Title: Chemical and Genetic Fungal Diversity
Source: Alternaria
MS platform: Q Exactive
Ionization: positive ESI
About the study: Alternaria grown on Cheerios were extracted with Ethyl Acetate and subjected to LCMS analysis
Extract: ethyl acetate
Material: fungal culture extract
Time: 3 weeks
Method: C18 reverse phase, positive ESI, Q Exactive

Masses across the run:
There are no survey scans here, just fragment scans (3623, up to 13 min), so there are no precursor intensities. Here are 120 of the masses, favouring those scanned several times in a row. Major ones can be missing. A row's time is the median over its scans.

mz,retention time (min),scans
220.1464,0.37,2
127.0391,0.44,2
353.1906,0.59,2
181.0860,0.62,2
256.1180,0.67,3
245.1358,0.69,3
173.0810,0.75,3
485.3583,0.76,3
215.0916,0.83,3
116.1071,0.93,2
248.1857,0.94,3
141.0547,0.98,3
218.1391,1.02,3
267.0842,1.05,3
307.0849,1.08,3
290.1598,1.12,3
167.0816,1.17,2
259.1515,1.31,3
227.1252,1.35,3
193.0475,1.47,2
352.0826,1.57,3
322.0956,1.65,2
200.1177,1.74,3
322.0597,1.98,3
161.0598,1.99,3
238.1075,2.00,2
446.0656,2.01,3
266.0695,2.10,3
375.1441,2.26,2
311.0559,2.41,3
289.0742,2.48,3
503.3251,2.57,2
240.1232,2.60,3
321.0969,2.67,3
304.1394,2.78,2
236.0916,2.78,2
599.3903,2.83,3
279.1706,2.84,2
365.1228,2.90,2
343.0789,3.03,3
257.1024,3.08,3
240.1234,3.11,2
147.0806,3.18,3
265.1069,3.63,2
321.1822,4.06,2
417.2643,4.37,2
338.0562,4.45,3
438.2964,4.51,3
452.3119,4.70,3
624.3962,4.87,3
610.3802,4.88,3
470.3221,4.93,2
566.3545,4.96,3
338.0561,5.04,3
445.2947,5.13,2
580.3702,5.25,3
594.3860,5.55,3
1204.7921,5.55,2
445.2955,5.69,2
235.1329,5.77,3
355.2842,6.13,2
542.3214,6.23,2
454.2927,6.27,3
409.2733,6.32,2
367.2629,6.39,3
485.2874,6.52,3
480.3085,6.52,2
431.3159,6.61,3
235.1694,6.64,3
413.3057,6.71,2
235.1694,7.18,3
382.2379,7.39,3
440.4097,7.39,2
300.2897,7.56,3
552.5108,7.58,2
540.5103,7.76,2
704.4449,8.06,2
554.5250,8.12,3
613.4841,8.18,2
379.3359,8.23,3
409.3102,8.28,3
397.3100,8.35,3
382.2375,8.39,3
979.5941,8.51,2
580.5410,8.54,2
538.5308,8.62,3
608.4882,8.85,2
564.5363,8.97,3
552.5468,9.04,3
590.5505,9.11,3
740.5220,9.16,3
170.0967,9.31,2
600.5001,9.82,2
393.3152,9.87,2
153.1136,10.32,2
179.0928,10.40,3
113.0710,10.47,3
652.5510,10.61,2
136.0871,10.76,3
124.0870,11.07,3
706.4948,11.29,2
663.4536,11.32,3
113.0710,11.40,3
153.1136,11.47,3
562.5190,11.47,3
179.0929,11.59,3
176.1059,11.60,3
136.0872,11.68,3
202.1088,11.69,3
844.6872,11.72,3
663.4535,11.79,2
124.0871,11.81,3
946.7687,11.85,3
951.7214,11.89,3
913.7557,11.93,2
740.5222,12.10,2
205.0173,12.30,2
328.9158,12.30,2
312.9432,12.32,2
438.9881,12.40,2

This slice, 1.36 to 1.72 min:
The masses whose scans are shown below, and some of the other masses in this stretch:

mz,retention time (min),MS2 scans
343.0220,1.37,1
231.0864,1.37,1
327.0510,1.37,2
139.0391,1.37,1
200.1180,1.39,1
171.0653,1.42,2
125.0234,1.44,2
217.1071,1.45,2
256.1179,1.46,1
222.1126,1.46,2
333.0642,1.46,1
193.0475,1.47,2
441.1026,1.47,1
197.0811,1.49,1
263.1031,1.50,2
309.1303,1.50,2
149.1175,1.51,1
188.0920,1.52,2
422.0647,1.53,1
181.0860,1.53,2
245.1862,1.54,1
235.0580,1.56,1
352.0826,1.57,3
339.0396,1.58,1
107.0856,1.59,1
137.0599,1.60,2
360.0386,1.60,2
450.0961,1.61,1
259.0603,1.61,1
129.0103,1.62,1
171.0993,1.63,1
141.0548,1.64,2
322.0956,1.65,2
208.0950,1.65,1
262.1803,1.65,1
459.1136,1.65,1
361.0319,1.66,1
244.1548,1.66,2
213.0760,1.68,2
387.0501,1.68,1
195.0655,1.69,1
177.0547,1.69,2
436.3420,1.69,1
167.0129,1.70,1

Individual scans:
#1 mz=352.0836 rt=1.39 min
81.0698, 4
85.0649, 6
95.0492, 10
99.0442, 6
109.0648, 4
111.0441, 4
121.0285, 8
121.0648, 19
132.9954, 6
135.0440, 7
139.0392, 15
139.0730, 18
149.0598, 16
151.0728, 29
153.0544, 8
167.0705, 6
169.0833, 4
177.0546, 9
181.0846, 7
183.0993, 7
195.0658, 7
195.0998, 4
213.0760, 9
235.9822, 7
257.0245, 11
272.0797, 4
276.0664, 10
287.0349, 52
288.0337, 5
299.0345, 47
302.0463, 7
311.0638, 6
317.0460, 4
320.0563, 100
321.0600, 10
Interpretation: C13H20Cl2N3O4+; most likely C13H16Cl2N2O4 as [M+NH4]+. No structure assigned. A better scan would help confirm this.
Candidates for C13H16Cl2N2O4 [M+NH4]+, with the chance of each: 47% CC(=O)Nc1ccc(C(O)C(CO)NC(=O)C(Cl)Cl)cc1 | 53% other
Assigned peaks: 81.0698: C6H9+ | 85.0649: C5H9O+ | 95.0492: C6H7O+ | 99.0442: C5H7O2+ | 109.0648: C7H9O+ | 111.0441: C6H7O2+ | 121.0285: C7H5O2+ | 121.0648: C8H9O+ | 135.0440: C8H7O2+ | 139.0392: C7H7O3+ | 149.0598: C9H9O2+ | 153.0544: C8H9O3+ | 167.0705: C9H11O3+ | 177.0546: C10H9O3+ | 195.0658: C10H11O4+ | 257.0245: C11H11Cl2N2O+ | 272.0797: C11H15ClN3O3+ loss of C2H5ClO | 276.0664: C11H16Cl2N3O+ loss of C2H4O3 | 287.0349: C12H13Cl2N2O2+ | 299.0345: C13H13Cl2N2O2+ loss of 2 H2O + NH3 | 302.0463: C12H14Cl2N3O2+ | 317.0460: C13H15Cl2N2O3+ loss of H2O + NH3 | 320.0563: C12H16Cl2N3O3+ loss of CH4O

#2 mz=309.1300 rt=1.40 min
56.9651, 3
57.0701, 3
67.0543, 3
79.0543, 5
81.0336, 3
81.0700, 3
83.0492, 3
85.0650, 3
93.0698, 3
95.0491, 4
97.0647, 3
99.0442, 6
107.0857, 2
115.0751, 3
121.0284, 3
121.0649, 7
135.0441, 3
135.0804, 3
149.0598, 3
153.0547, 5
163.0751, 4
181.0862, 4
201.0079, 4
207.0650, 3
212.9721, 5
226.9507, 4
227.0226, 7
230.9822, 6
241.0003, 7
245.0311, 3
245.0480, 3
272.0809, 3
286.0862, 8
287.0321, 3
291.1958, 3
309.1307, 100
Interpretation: Ion formula probably C14H22NaO6+. A better scan would help confirm this.
Assigned peaks: 57.0701: C4H9+ | 67.0543: C5H7+ | 79.0543: C6H7+ | 81.0336: C5H5O+ | 81.0700: C6H9+ | 83.0492: C5H7O+ | 85.0650: C5H9O+ | 93.0698: C7H9+ | 95.0491: C6H7O+ | 97.0647: C6H9O+ | 99.0442: C5H7O2+ | 107.0857: C8H11+ | 115.0751: C6H11O2+ | 121.0284: C7H5O2+ | 121.0649: C8H9O+ | 135.0441: C8H7O2+ | 135.0804: C9H11O+ | 149.0598: C9H9O2+ | 153.0547: C8H9O3+ | 163.0751: C10H11O2+ | 181.0862: C10H13O3+ | 207.0650: C11H11O4+ | 309.1307: precursor

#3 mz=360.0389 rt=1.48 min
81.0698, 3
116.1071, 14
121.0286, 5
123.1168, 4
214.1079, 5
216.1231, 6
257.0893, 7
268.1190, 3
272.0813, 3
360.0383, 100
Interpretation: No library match. No confident formula. Low-mass fragments fit 123.1168 C9H15+, 116.1071 C6H14NO+, 81.0698 C6H9+.

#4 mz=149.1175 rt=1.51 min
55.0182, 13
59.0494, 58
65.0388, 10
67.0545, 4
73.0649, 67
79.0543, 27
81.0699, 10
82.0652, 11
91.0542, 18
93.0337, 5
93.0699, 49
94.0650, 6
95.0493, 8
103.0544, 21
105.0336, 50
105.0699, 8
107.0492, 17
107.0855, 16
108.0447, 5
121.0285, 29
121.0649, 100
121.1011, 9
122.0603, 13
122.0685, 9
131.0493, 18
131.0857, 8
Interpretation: C7H17O3+; most likely C7H16O3 as [M+H]+. No structure assigned.

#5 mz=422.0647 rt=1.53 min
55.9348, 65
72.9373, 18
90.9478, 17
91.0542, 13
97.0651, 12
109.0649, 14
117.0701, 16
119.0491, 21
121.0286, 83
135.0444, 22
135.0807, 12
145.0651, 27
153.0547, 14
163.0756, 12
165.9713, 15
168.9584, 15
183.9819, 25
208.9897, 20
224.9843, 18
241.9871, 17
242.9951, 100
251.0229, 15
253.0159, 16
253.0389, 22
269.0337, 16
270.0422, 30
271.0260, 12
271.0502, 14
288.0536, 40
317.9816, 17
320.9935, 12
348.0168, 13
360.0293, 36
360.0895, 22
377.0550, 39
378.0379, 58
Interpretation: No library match. No confident formula. Low-mass fragments fit 153.0547 C8H9O3+, 135.0807 C9H11O+, 117.0701 C9H9+, 109.0649 C7H9O+, 97.0651 C6H9O+, 91.0542 C7H7+.

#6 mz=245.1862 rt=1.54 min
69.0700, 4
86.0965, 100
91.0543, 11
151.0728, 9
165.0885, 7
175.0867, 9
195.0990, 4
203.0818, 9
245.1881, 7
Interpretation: C12H25N2O3+; most likely C12H24N2O3 as [M+H]+. No structure assigned. Likely class: Carboxylic acids and derivatives.
Candidates for C12H24N2O3 [M+H]+, with the chance of each: 9% Isoleucylisoleucine, CCC(C)C(N)C(=O)NC(C(=O)O)C(C)CC | 8% H-Leu-Ile-OH, CCC(C)C(NC(=O)C(N)CC(C)C)C(=O)O | 7% Leucylleucine, CC(C)CC(N)C(=O)NC(CC(C)C)C(=O)O | 5% H-Ile-Leu-OH, CCC(C)C(N)C(=O)NC(CC(C)C)C(=O)O | 71% other
Assigned peaks: 69.0700: C5H9+ | 86.0965: C5H12N+ | 91.0543: C7H7+ | 245.1881: precursor

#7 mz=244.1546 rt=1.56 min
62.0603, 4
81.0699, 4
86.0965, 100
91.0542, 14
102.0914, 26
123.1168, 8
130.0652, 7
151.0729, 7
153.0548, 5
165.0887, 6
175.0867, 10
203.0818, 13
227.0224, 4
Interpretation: Ion formula probably C12H22NO4+.
Assigned peaks: 81.0699: C6H9+ | 91.0542: C7H7+ | 123.1168: C9H15+

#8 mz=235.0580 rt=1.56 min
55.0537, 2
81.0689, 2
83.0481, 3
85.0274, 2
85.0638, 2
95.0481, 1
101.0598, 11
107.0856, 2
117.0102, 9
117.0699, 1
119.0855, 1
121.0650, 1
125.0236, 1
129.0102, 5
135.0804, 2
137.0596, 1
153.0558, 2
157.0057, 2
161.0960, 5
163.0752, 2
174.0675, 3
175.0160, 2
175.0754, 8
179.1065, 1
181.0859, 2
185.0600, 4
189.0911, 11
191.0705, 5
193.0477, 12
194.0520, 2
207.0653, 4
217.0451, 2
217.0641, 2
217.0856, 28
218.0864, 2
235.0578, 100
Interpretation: Ion formula probably C10H12NaO5+.

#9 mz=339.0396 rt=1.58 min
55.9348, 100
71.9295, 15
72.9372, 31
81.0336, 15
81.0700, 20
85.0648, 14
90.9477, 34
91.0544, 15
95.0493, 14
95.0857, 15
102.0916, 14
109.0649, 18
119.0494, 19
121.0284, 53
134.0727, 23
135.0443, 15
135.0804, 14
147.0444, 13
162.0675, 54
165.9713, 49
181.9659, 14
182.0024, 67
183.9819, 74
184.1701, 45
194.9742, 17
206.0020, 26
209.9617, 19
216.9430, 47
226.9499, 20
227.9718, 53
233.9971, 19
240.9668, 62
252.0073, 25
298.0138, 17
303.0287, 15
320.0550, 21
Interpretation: Likely iron adduct ion: FeC13H17NO6+.

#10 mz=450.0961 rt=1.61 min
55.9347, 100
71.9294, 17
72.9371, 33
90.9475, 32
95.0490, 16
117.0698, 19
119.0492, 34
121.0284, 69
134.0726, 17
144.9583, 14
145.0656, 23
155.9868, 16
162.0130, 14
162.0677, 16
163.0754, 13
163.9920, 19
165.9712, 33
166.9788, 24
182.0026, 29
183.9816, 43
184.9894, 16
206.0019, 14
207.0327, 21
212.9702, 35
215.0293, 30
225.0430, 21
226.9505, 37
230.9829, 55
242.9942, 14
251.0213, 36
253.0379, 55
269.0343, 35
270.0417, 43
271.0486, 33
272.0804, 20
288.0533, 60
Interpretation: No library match. No confident formula. Low-mass fragments fit 117.0698 C9H9+, 95.0490 C6H7O+.

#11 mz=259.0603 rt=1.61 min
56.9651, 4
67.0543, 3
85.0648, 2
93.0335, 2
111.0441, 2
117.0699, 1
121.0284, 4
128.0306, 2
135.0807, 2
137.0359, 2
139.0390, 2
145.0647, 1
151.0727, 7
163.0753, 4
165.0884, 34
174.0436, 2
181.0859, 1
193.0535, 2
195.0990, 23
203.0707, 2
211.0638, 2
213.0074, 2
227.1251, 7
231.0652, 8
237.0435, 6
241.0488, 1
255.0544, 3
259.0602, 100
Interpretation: Ion formula C14H11O5+; adduct and structure open. A better scan would help confirm this.

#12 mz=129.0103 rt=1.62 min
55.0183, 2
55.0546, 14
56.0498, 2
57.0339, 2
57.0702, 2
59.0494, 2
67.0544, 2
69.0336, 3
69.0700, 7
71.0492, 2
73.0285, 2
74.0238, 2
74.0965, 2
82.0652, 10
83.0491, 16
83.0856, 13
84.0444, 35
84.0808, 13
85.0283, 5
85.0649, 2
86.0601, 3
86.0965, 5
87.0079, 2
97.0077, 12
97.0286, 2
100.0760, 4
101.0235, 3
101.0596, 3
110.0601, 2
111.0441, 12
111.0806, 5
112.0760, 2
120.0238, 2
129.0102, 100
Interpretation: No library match. No confident formula. Low-mass fragments fit 69.0336 C4H5O+, 55.0183 C3H3O+.

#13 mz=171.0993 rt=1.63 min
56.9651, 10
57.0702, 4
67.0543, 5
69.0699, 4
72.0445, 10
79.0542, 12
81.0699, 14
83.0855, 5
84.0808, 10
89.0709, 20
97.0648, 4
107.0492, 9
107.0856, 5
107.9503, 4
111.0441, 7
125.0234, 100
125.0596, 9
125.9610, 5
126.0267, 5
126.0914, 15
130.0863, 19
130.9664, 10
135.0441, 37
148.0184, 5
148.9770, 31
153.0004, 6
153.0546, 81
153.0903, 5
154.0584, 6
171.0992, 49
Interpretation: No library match. No confident formula. Low-mass fragments fit 130.0863 C6H12NO2+, 126.0914 C7H12NO+, 125.0596 C7H9O2+, 111.0441 C6H7O2+.

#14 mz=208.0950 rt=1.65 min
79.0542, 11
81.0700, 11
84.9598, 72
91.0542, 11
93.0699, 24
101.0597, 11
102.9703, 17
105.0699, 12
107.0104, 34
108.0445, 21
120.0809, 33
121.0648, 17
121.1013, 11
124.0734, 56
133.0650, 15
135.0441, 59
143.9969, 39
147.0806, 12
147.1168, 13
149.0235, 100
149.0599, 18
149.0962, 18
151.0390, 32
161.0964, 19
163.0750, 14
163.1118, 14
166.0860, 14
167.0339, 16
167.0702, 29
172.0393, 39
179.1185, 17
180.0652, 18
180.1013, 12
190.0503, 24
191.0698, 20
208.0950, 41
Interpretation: Ion formula probably C9H15NNaO3+. This ion alone may not settle the call.

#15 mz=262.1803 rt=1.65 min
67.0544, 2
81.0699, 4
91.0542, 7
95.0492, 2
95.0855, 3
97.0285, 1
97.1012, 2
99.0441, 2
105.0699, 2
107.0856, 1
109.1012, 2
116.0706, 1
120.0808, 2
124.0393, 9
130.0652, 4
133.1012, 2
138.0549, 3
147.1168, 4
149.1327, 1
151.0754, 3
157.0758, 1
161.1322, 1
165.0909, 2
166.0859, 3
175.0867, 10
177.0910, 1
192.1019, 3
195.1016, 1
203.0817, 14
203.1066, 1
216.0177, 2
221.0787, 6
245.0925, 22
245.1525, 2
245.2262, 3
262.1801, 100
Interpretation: Ion formula C16H24NO2+; adduct and structure open. A better scan would help confirm this.

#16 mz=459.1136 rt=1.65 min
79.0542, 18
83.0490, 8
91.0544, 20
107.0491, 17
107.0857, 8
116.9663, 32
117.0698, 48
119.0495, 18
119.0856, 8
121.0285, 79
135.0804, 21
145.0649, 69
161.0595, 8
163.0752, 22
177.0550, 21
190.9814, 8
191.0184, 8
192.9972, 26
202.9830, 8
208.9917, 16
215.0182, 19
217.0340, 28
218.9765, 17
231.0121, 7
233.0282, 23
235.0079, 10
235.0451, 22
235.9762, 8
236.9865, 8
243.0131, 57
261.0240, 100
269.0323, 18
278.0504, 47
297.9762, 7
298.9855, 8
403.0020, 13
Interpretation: Likely calcium adduct ion: CaC14H26N3O10Na+.

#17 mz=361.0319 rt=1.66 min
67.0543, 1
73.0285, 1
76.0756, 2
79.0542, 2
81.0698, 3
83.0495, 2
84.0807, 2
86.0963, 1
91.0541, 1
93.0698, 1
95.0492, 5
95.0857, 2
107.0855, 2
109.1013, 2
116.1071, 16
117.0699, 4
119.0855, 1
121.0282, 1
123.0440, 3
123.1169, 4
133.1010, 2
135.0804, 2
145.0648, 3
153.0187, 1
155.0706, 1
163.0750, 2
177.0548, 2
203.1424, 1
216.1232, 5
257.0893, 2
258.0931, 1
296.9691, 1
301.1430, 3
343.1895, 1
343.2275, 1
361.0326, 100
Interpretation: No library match. No confident formula. Low-mass fragments fit 155.0706 C8H11O3+, 135.0804 C9H11O+, 133.1010 C10H13+, 123.1169 C9H15+, 123.0440 C7H7O2+, 119.0855 C9H11+, 117.0699 C9H9+, 116.1071 C6H14NO+, 109.1013 C8H13+, 107.0855 C8H11+, 95.0857 C7H11+, 95.0492 C6H7O+, 91.0541 C7H7+, 86.0963 C5H12N+, 84.0807 C5H10N+, 83.0495 C5H7O+, 81.0698 C6H9+, 79.0542 C6H7+, 76.0756 C3H10NO+, 73.0285 C3H5O2+, 67.0543 C5H7+.

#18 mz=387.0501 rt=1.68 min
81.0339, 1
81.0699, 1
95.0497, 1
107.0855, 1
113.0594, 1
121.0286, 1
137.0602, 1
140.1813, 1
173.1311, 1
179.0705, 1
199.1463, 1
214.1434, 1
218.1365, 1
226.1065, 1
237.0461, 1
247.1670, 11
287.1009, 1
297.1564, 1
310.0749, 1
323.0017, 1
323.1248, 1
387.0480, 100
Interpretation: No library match. No confident formula. Low-mass fragments fit 137.0602 C8H9O2+, 113.0594 C6H9O2+, 107.0855 C8H11+, 95.0497 C6H7O+, 81.0699 C6H9+, 81.0339 C5H5O+.

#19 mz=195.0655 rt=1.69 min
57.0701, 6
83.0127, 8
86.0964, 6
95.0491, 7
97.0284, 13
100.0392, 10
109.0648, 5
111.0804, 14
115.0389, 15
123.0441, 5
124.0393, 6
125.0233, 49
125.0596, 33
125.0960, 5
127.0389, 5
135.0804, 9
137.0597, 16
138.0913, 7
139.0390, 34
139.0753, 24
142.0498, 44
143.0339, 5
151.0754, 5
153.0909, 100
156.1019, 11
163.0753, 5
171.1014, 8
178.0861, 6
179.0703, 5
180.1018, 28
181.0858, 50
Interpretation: C10H11O4+; most likely C10H10O4 as [M+H]+. No structure assigned. Some main peaks are unassigned, so the spectrum may be mixed.

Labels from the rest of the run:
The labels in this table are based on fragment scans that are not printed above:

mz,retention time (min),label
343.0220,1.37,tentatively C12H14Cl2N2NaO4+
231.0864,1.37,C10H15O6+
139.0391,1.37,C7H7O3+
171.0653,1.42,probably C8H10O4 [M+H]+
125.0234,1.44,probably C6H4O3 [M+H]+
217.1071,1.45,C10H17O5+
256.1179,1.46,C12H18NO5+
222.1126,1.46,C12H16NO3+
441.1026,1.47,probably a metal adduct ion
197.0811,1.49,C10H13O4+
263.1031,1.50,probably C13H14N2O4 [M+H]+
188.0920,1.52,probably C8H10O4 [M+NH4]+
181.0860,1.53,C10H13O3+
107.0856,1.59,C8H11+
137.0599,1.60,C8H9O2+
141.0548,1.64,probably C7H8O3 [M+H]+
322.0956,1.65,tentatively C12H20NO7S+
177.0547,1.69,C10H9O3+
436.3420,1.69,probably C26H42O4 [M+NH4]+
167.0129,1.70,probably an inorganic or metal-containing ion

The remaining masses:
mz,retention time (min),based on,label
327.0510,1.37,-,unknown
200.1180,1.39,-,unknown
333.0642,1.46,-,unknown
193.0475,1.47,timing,probably [M+Na]+ of the molecule that gives 171.0653 (C8H10O4)
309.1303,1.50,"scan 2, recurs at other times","tentatively C14H22NaO6+ (perhaps background, or a peak's tail)"
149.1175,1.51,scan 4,probably C7H16O3 [M+H]+
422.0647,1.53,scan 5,unknown
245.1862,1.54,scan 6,probably C12H24N2O3 [M+H]+
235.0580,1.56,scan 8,tentatively C10H12NaO5+
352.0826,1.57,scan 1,probably C13H16Cl2N2O4 [M+NH4]+
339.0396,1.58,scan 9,probably an iron adduct ion
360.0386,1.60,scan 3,unknown
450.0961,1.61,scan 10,unknown
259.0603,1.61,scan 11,probably C14H11O5+
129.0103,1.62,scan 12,unknown
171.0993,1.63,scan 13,unknown
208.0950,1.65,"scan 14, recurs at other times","tentatively C9H15NNaO3+ (perhaps background, or a peak's tail)"
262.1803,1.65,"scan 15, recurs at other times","probably C16H24NO2+ (perhaps background, or a peak's tail)"
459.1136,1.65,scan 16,probably a calcium adduct ion
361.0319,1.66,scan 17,unknown
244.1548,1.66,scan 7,tentatively C12H22NO4+
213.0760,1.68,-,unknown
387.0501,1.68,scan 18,unknown
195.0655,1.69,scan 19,probably C10H10O4 [M+H]+ (the spectrum may be mixed)

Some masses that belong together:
- At 1.42 min, 2 masses probably come from one molecule, C8H10O4: 171.0653 [M+H]+ and 193.0475 [M+Na]+.